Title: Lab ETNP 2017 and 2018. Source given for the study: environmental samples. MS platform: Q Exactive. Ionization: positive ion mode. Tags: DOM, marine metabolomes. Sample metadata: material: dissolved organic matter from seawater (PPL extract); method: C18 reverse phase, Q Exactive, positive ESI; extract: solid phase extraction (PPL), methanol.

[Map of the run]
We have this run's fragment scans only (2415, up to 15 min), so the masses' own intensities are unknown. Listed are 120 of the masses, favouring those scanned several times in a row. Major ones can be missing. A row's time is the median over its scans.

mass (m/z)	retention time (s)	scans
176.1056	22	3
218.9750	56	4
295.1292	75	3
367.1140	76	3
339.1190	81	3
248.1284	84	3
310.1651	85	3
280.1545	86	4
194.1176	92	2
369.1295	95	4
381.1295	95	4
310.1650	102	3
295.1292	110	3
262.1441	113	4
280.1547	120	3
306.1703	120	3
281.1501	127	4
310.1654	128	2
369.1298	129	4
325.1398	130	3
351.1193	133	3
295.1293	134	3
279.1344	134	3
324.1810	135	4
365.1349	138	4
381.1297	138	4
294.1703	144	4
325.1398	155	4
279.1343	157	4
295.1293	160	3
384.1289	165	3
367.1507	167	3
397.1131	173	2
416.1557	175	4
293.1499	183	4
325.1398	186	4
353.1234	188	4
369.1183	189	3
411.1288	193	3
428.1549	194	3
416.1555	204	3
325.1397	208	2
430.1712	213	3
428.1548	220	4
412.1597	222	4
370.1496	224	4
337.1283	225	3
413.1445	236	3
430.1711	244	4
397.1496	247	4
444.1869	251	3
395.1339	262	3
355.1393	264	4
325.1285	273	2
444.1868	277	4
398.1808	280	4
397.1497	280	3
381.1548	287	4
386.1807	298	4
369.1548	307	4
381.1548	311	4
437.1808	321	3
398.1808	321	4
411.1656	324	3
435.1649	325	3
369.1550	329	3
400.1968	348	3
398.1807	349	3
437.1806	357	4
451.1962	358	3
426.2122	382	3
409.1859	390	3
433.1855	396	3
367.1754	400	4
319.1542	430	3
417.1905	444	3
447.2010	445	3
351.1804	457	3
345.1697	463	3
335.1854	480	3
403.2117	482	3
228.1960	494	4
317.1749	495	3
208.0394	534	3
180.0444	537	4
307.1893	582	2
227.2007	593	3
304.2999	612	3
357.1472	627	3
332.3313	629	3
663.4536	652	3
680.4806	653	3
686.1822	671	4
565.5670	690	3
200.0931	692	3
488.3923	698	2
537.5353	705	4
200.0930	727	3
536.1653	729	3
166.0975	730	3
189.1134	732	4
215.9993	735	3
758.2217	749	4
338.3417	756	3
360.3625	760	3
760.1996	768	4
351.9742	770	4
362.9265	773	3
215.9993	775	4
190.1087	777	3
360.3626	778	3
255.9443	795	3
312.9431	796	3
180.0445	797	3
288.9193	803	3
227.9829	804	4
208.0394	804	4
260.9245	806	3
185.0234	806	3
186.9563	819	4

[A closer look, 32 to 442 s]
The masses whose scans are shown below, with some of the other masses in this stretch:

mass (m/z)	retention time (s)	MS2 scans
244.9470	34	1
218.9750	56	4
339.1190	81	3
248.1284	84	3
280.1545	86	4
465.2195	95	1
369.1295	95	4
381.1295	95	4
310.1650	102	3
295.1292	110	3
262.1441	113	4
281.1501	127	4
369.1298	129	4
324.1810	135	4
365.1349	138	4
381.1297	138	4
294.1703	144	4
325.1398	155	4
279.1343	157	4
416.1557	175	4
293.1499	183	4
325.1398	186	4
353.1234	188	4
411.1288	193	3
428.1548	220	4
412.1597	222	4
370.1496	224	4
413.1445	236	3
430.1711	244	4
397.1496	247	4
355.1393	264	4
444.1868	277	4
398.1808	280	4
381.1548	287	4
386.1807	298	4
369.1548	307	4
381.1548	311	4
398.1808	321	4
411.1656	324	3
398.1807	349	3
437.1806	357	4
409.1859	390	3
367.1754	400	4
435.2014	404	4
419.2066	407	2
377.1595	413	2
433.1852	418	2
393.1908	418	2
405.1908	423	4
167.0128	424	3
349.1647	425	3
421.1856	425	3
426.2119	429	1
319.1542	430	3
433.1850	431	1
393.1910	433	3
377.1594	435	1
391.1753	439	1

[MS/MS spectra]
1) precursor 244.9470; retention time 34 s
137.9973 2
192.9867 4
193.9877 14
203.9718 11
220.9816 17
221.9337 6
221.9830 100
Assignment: Reads as inorganic or metal-containing ion.

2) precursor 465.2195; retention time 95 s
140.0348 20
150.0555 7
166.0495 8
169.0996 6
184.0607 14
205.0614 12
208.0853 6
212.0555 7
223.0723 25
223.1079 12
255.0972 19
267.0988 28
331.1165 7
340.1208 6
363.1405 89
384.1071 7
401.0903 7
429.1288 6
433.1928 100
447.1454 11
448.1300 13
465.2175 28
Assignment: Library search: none. Formula: undetermined. Precursor loses CH4O to 433.1928. By mass alone: 140.0348 C6H6NO3+.

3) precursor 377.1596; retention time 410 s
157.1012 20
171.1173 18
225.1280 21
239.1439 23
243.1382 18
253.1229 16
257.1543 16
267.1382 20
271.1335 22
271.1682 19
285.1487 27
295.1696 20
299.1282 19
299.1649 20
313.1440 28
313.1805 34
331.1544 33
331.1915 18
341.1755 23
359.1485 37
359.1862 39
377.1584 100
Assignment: Composition C20H25O7+; not identified further.
Peak formulas, by exact mass: m/z 377.1584 C20H25O7+ (precursor); m/z 359.1485 C20H23O6+ (H2O lost); m/z 331.1544 C19H23O5+ (CH2O2 lost); m/z 313.1440 C19H21O4+ (CH2O2 + H2O lost); m/z 299.1649 C19H23O3+ (CH2O4 lost); m/z 299.1282 C18H19O4+ (C2H6O3 lost); m/z 285.1487 C18H21O3+ (C2H4O4 lost); m/z 271.1335 C17H19O3+ (C3H6O4 lost); m/z 267.1382 C18H19O2+ (C2H6O5 lost); m/z 257.1543 C17H21O2+ (C3H4O5 lost); m/z 253.1229 C17H17O2+ (C3H8O5 lost); m/z 243.1382 C16H19O2+ (C4H6O5 lost); m/z 239.1439 C17H19O+ (C3H6O6 lost); m/z 225.1280 C16H17O+ (C4H8O6 lost); m/z 171.1173 C13H15+; m/z 157.1012 C12H13+

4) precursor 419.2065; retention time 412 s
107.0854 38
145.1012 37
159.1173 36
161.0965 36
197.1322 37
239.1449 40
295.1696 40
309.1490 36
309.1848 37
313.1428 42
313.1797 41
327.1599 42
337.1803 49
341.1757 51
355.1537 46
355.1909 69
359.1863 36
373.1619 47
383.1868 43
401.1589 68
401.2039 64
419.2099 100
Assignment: Best ion formula, uncertain: C23H31O7+.
Peak formulas, by exact mass: m/z 419.2099 C23H31O7+ (precursor); m/z 383.1868 C23H27O5+ (2 H2O lost); m/z 359.1863 C21H27O5+ (C2H4O2 lost); m/z 355.1909 C22H27O4+ (CH2O2 + H2O lost); m/z 355.1537 C21H23O5+; m/z 341.1757 C21H25O4+ (C2H6O3 lost); m/z 337.1803 C22H25O3+; m/z 327.1599 C20H23O4+ (C3H8O3 lost); m/z 313.1797 C20H25O3+ (C3H6O4 lost); m/z 313.1428 C19H21O4+ (C4H10O3 lost); m/z 309.1848 C21H25O2+ (C2H6O5 lost); m/z 309.1490 C20H21O3+; m/z 295.1696 C20H23O2+ (C3H8O5 lost); m/z 197.1322 C15H17+; m/z 161.0965 C11H13O+; m/z 159.1173 C12H15+; m/z 145.1012 C11H13+; m/z 107.0854 C8H11+

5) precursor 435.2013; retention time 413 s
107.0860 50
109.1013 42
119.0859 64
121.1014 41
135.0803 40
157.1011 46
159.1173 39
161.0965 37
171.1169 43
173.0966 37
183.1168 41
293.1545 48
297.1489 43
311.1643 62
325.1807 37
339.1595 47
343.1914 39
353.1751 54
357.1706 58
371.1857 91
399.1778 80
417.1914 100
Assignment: C23H31O8+; most likely C23H30O8 as [M+H]+. No structure assigned.
Peak formulas, by exact mass: m/z 417.1914 C23H29O7+ (H2O lost); m/z 371.1857 C22H27O5+ (CH2O2 + H2O lost); m/z 357.1706 C21H25O5+ (C2H6O3 lost); m/z 353.1751 C22H25O4+; m/z 343.1914 C21H27O4+ (C2H4O4 lost); m/z 339.1595 C21H23O4+; m/z 325.1807 C21H25O3+ (C2H6O5 lost); m/z 311.1643 C20H23O3+ (C3H8O5 lost); m/z 297.1489 C19H21O3+ (C4H10O5 lost); m/z 293.1545 C20H21O2+; m/z 183.1168 C14H15+; m/z 173.0966 C12H13O+; m/z 171.1169 C13H15+; m/z 161.0965 C11H13O+; m/z 159.1173 C12H15+; m/z 157.1011 C12H13+; m/z 135.0803 C9H11O+; m/z 121.1014 C9H13+; m/z 119.0859 C9H11+; m/z 109.1013 C8H13+; m/z 107.0860 C8H11+

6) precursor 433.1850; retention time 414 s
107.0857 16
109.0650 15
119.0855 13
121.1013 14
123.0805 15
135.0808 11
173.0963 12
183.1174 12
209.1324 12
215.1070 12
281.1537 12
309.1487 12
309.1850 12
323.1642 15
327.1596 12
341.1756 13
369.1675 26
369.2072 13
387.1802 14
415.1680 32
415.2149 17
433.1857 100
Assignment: Best ion formula, uncertain: C23H29O8+. This scan alone may not settle the call.
Peak formulas, by exact mass: m/z 433.1857 C23H29O8+ (precursor); m/z 387.1802 C22H27O6+ (CH2O2 lost); m/z 341.1756 C21H25O4+ (C2H4O4 lost); m/z 327.1596 C20H23O4+ (C3H6O4 lost); m/z 323.1642 C21H23O3+ (C2H6O5 lost); m/z 309.1850 C21H25O2+ (C2H4O6 lost); m/z 309.1487 C20H21O3+ (C3H8O5 lost); m/z 281.1537 C19H21O2+ (C4H8O6 lost); m/z 215.1070 C14H15O2+; m/z 209.1324 C16H17+; m/z 183.1174 C14H15+; m/z 173.0963 C12H13O+; m/z 135.0808 C9H11O+; m/z 123.0805 C8H11O+; m/z 121.1013 C9H13+; m/z 119.0855 C9H11+; m/z 109.0650 C7H9O+; m/z 107.0857 C8H11+

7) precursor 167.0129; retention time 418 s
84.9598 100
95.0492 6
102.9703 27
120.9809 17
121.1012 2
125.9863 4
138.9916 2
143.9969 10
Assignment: Reads as inorganic or metal-containing ion.

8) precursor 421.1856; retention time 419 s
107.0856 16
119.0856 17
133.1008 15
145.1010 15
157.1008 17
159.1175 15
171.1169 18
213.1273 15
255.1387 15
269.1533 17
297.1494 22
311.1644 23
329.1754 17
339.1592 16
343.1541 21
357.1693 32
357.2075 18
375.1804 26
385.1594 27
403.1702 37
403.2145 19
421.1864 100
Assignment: C22H29O8+; most likely C22H28O8 as [M+H]+. No structure assigned.
Peak formulas, by exact mass: m/z 421.1864 C22H29O8+ (precursor); m/z 375.1804 C21H27O6+ (CH2O2 lost); m/z 357.1693 C21H25O5+ (CH2O2 + H2O lost); m/z 343.1541 C20H23O5+ (C2H6O3 lost); m/z 339.1592 C21H23O4+; m/z 329.1754 C20H25O4+ (C2H4O4 lost); m/z 311.1644 C20H23O3+ (C2H6O5 lost); m/z 297.1494 C19H21O3+ (C3H8O5 lost); m/z 269.1533 C18H21O2+ (C4H8O6 lost); m/z 255.1387 C17H19O2+ (C5H10O6 lost); m/z 213.1273 C15H17O+; m/z 171.1169 C13H15+; m/z 159.1175 C12H15+; m/z 157.1008 C12H13+; m/z 145.1010 C11H13+; m/z 133.1008 C10H13+; m/z 119.0856 C9H11+; m/z 107.0856 C8H11+
Structure candidates for C22H28O8 [M+H]+, most likely first: 0.10 CC1CC12C(=O)C1=C(C(=O)C2O)C2(C)CCCC(C)(CC(=O)O)C2C(O)C1OC=O; 0.90 something else

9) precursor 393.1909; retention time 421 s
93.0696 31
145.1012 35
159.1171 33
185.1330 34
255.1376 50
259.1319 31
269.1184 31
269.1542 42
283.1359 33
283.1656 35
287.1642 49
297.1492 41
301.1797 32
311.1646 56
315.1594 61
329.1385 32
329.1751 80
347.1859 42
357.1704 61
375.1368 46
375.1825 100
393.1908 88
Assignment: C21H29O7+; most likely C21H28O7 as [M+H]+. No structure assigned.
Peak formulas, by exact mass: m/z 393.1908 C21H29O7+ (precursor); m/z 357.1704 C21H25O5+ (2 H2O lost); m/z 347.1859 C20H27O5+ (CH2O2 lost); m/z 329.1751 C20H25O4+ (CH2O2 + H2O lost); m/z 329.1385 C19H21O5+; m/z 315.1594 C19H23O4+ (C2H6O3 lost); m/z 311.1646 C20H23O3+; m/z 301.1797 C19H25O3+ (C2H4O4 lost); m/z 297.1492 C19H21O3+; m/z 287.1642 C18H23O3+ (C3H6O4 lost); m/z 269.1542 C18H21O2+ (C3H8O5 lost); m/z 255.1376 C17H19O2+ (C4H10O5 lost); m/z 185.1330 C14H17+; m/z 159.1171 C12H15+; m/z 145.1012 C11H13+; m/z 93.0696 C7H9+

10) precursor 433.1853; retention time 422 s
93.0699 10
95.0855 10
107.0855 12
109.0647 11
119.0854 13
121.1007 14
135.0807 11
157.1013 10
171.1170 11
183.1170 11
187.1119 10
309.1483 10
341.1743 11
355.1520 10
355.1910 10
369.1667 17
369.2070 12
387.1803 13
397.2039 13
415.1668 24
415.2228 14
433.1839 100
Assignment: C23H29O8+; most likely C23H28O8 as [M+H]+. No structure assigned. This scan alone may not settle the call.
Peak formulas, by exact mass: m/z 433.1839 C23H29O8+ (precursor); m/z 387.1803 C22H27O6+ (CH2O2 lost); m/z 355.1910 C22H27O4+ (CH2O4 lost); m/z 341.1743 C21H25O4+ (C2H4O4 lost); m/z 309.1483 C20H21O3+ (C3H8O5 lost); m/z 187.1119 C13H15O+; m/z 183.1170 C14H15+; m/z 171.1170 C13H15+; m/z 157.1013 C12H13+; m/z 135.0807 C9H11O+; m/z 121.1007 C9H13+; m/z 119.0854 C9H11+; m/z 109.0647 C7H9O+; m/z 107.0855 C8H11+; m/z 95.0855 C7H11+; m/z 93.0699 C7H9+

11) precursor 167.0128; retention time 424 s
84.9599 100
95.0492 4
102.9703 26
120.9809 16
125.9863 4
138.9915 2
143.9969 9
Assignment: Reads as inorganic or metal-containing ion.

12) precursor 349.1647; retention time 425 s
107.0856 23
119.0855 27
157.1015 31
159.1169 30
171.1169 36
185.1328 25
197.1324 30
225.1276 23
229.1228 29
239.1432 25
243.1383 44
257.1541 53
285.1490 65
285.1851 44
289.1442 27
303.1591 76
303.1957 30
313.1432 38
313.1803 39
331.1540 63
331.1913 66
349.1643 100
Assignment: C19H25O6+; most likely C19H24O6 as [M+H]+. No structure assigned.
Peak formulas, by exact mass: m/z 349.1643 C19H25O6+ (precursor); m/z 331.1540 C19H23O5+ (H2O lost); m/z 313.1432 C19H21O4+ (2 H2O lost); m/z 303.1591 C18H23O4+ (CH2O2 lost); m/z 289.1442 C17H21O4+ (C2H4O2 lost); m/z 285.1490 C18H21O3+ (CH2O2 + H2O lost); m/z 257.1541 C17H21O2+ (C2H4O4 lost); m/z 243.1383 C16H19O2+ (C3H6O4 lost); m/z 239.1432 C17H19O+ (C2H6O5 lost); m/z 229.1228 C15H17O2+ (C4H8O4 lost); m/z 225.1276 C16H17O+ (C3H8O5 lost); m/z 197.1324 C15H17+ (C4H8O6 lost); m/z 185.1328 C14H17+ (C5H8O6 lost); m/z 171.1169 C13H15+ (C6H10O6 lost); m/z 159.1169 C12H15+ (C7H10O6 lost); m/z 157.1015 C12H13+ (C7H12O6 lost); m/z 119.0855 C9H11+; m/z 107.0856 C8H11+

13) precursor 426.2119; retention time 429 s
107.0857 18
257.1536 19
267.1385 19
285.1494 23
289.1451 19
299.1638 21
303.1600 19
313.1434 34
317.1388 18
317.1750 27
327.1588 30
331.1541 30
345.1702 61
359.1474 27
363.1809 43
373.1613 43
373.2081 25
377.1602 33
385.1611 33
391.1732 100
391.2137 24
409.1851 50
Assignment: C21H32NO8+; most likely C21H28O8 as [M+NH4]+. No structure assigned.
Peak formulas, by exact mass: m/z 409.1851 C21H29O8+ (NH3 lost); m/z 377.1602 C20H25O7+; m/z 363.1809 C20H27O6+ (CH5NO2 lost); m/z 345.1702 C20H25O5+; m/z 331.1541 C19H23O5+; m/z 327.1588 C20H23O4+; m/z 317.1750 C19H25O4+ (C2H7NO4 lost); m/z 317.1388 C18H21O5+; m/z 313.1434 C19H21O4+; m/z 303.1600 C18H23O4+ (C3H9NO4 lost); m/z 299.1638 C19H23O3+; m/z 285.1494 C18H21O3+; m/z 267.1385 C18H19O2+; m/z 257.1536 C17H21O2+ (C4H11NO6 lost); m/z 107.0857 C8H11+

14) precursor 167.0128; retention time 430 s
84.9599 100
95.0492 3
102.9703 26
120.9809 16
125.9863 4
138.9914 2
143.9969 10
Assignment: Reads as inorganic or metal-containing ion.

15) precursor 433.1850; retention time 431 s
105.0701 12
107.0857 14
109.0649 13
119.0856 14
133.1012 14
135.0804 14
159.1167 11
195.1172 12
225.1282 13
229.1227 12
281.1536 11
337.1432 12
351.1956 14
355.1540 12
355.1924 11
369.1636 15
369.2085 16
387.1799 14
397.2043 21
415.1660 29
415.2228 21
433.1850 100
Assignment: C23H29O8+; most likely C23H28O8 as [M+H]+. No structure assigned. This scan alone may not settle the call.
Peak formulas, by exact mass: m/z 433.1850 C23H29O8+ (precursor); m/z 387.1799 C22H27O6+ (CH2O2 lost); m/z 355.1540 C21H23O5+ (C2H6O3 lost); m/z 337.1432 C21H21O4+; m/z 281.1536 C19H21O2+ (C4H8O6 lost); m/z 229.1227 C15H17O2+; m/z 225.1282 C16H17O+; m/z 195.1172 C15H15+; m/z 159.1167 C12H15+; m/z 135.0804 C9H11O+; m/z 133.1012 C10H13+; m/z 119.0856 C9H11+; m/z 109.0649 C7H9O+; m/z 107.0857 C8H11+; m/z 105.0701 C8H9+

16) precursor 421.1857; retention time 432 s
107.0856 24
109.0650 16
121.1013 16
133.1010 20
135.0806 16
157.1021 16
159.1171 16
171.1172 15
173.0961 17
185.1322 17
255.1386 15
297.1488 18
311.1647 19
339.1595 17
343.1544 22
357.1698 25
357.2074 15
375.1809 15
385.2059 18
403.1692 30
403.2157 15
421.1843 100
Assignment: Best ion formula, uncertain: C22H29O8+.
Peak formulas, by exact mass: m/z 421.1843 C22H29O8+ (precursor); m/z 375.1809 C21H27O6+ (CH2O2 lost); m/z 357.1698 C21H25O5+ (CH2O2 + H2O lost); m/z 343.1544 C20H23O5+ (C2H6O3 lost); m/z 339.1595 C21H23O4+; m/z 311.1647 C20H23O3+ (C2H6O5 lost); m/z 297.1488 C19H21O3+ (C3H8O5 lost); m/z 255.1386 C17H19O2+ (C5H10O6 lost); m/z 185.1322 C14H17+; m/z 173.0961 C12H13O+; m/z 171.1172 C13H15+; m/z 159.1171 C12H15+; m/z 157.1021 C12H13+; m/z 135.0806 C9H11O+; m/z 133.1010 C10H13+; m/z 121.1013 C9H13+; m/z 109.0650 C7H9O+; m/z 107.0856 C8H11+

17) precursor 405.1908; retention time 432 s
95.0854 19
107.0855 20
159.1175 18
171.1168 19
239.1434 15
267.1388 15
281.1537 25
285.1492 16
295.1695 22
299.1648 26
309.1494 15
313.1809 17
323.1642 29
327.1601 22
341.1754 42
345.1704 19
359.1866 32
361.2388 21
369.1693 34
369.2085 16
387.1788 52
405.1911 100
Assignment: C22H29O7+; most likely C22H28O7 as [M+H]+. No structure assigned.
Peak formulas, by exact mass: m/z 405.1911 C22H29O7+ (precursor); m/z 369.1693 C22H25O5+ (2 H2O lost); m/z 359.1866 C21H27O5+ (CH2O2 lost); m/z 345.1704 C20H25O5+ (C2H4O2 lost); m/z 341.1754 C21H25O4+ (CH2O2 + H2O lost); m/z 327.1601 C20H23O4+ (C2H6O3 lost); m/z 323.1642 C21H23O3+; m/z 313.1809 C20H25O3+ (C2H4O4 lost); m/z 309.1494 C20H21O3+; m/z 299.1648 C19H23O3+ (C3H6O4 lost); m/z 295.1695 C20H23O2+ (C2H6O5 lost); m/z 285.1492 C18H21O3+ (C4H8O4 lost); m/z 281.1537 C19H21O2+ (C3H8O5 lost); m/z 267.1388 C18H19O2+ (C4H10O5 lost); m/z 239.1434 C17H19O+ (C5H10O6 lost); m/z 171.1168 C13H15+; m/z 159.1175 C12H15+; m/z 107.0855 C8H11+; m/z 95.0854 C7H11+

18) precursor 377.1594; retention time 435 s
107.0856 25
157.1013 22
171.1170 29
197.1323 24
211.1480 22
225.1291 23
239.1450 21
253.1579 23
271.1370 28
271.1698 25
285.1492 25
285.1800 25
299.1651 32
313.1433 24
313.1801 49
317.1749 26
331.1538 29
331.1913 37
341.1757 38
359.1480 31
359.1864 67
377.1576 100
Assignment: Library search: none. Formula: undetermined. Precursor loses H2O to 359.1480, CH2O2 to 331.1538, CH2O2 + H2O to 313.1433. By mass alone: 171.1170 C13H15+, 157.1013 C12H13+, 107.0856 C8H11+.

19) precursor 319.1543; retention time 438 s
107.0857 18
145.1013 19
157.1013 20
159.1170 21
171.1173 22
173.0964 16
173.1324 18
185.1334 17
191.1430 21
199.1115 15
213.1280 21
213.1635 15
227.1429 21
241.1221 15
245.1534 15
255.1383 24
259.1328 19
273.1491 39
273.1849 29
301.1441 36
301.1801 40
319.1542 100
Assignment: Composition C18H23O5+; not identified further.
Peak formulas, by exact mass: m/z 319.1542 C18H23O5+ (precursor); m/z 301.1441 C18H21O4+ (H2O lost); m/z 273.1491 C17H21O3+ (CH2O2 lost); m/z 259.1328 C16H19O3+ (C2H4O2 lost); m/z 255.1383 C17H19O2+ (CH2O2 + H2O lost); m/z 245.1534 C16H21O2+ (C2H2O3 lost); m/z 241.1221 C16H17O2+ (C2H6O3 lost); m/z 227.1429 C16H19O+ (C2H4O4 lost); m/z 213.1635 C16H21+ (C2H2O5 lost); m/z 213.1280 C15H17O+ (C3H6O4 lost); m/z 199.1115 C14H15O+ (C4H8O4 lost); m/z 191.1430 C13H19O+ (C5H4O4 lost); m/z 185.1334 C14H17+ (C4H6O5 lost); m/z 173.1324 C13H17+ (C5H6O5 lost); m/z 173.0964 C12H13O+ (C6H10O4 lost); m/z 171.1173 C13H15+ (C5H8O5 lost); m/z 159.1170 C12H15+ (C6H8O5 lost); m/z 157.1013 C12H13+ (C6H10O5 lost); m/z 145.1013 C11H13+ (C7H10O5 lost); m/z 107.0857 C8H11+

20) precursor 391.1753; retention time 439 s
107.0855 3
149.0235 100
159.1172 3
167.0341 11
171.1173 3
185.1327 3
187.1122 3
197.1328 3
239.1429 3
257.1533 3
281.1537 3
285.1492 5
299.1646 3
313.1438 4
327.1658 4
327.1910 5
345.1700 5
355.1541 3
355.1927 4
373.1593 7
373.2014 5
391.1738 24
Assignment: C21H27O7+; most likely C21H26O7 as [M+H]+. No structure assigned.
Peak formulas, by exact mass: m/z 391.1738 C21H27O7+ (precursor); m/z 345.1700 C20H25O5+ (CH2O2 lost); m/z 285.1492 C18H21O3+ (C3H6O4 lost); m/z 167.0341 C8H7O4+; m/z 149.0235 C8H5O3+

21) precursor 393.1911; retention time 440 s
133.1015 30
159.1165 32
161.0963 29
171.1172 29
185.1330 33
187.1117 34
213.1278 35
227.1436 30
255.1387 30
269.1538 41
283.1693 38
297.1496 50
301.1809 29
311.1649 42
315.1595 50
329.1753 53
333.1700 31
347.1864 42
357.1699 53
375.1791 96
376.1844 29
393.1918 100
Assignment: C21H29O7+; most likely C21H28O7 as [M+H]+. No structure assigned.
Peak formulas, by exact mass: m/z 393.1918 C21H29O7+ (precursor); m/z 357.1699 C21H25O5+ (2 H2O lost); m/z 347.1864 C20H27O5+ (CH2O2 lost); m/z 333.1700 C19H25O5+ (C2H4O2 lost); m/z 329.1753 C20H25O4+ (CH2O2 + H2O lost); m/z 315.1595 C19H23O4+ (C2H6O3 lost); m/z 311.1649 C20H23O3+; m/z 301.1809 C19H25O3+ (C2H4O4 lost); m/z 297.1496 C19H21O3+; m/z 283.1693 C19H23O2+ (C2H6O5 lost); m/z 269.1538 C18H21O2+ (C3H8O5 lost); m/z 255.1387 C17H19O2+ (C4H10O5 lost); m/z 227.1436 C16H19O+ (C5H10O6 lost); m/z 213.1278 C15H17O+ (C6H12O6 lost); m/z 187.1117 C13H15O+; m/z 185.1330 C14H17+; m/z 171.1172 C13H15+; m/z 161.0963 C11H13O+; m/z 159.1165 C12H15+; m/z 133.1015 C10H13+

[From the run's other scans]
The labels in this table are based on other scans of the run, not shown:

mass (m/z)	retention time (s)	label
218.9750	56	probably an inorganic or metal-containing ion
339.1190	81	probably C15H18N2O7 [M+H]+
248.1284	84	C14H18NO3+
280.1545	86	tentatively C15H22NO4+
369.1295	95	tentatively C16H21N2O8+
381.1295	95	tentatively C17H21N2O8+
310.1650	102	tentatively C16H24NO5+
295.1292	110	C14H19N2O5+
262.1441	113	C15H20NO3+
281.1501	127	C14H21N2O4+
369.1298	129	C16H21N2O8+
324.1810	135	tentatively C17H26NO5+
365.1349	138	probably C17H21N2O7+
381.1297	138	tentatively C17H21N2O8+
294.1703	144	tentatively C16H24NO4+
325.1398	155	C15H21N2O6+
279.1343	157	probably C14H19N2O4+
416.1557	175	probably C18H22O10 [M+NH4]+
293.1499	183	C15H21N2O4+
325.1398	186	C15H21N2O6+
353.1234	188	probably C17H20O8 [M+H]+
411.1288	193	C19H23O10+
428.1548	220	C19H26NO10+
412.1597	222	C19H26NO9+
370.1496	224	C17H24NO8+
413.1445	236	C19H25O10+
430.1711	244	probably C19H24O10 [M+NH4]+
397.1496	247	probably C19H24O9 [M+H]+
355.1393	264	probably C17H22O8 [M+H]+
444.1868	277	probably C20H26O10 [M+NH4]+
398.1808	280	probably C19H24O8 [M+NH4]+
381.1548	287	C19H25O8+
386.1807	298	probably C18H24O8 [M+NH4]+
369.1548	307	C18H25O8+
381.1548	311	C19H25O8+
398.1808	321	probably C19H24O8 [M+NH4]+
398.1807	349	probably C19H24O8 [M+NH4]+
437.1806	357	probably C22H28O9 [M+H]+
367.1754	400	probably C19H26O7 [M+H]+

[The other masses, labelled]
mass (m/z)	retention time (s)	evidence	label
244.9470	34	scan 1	probably an inorganic or metal-containing ion
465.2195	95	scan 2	not assigned
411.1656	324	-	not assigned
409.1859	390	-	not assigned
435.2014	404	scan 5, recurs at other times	probably C23H30O8 [M+H]+ (perhaps background, or a peak's tail)
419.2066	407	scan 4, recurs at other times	tentatively C23H31O7+ (perhaps background, or a peak's tail)
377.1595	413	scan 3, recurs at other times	C20H25O7+ (perhaps background, or a peak's tail)
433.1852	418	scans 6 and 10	probably C23H28O8 [M+H]+
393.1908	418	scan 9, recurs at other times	probably C21H28O7 [M+H]+ (perhaps background, or a peak's tail)
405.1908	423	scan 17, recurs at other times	probably C22H28O7 [M+H]+ (perhaps background, or a peak's tail)
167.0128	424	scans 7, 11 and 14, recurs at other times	probably an inorganic or metal-containing ion (perhaps background, or a peak's tail)
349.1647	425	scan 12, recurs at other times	probably C19H24O6 [M+H]+ (perhaps background, or a peak's tail)
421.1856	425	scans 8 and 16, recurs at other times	probably C22H28O8 [M+H]+ (perhaps background, or a peak's tail)
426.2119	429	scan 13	probably C21H28O8 [M+NH4]+
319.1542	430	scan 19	C18H23O5+
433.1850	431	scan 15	probably C23H28O8 [M+H]+
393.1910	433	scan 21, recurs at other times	probably C21H28O7 [M+H]+ (perhaps background, or a peak's tail)
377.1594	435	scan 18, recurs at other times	not assigned (perhaps background, or a peak's tail)
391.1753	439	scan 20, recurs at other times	probably C21H26O7 [M+H]+ (perhaps background, or a peak's tail)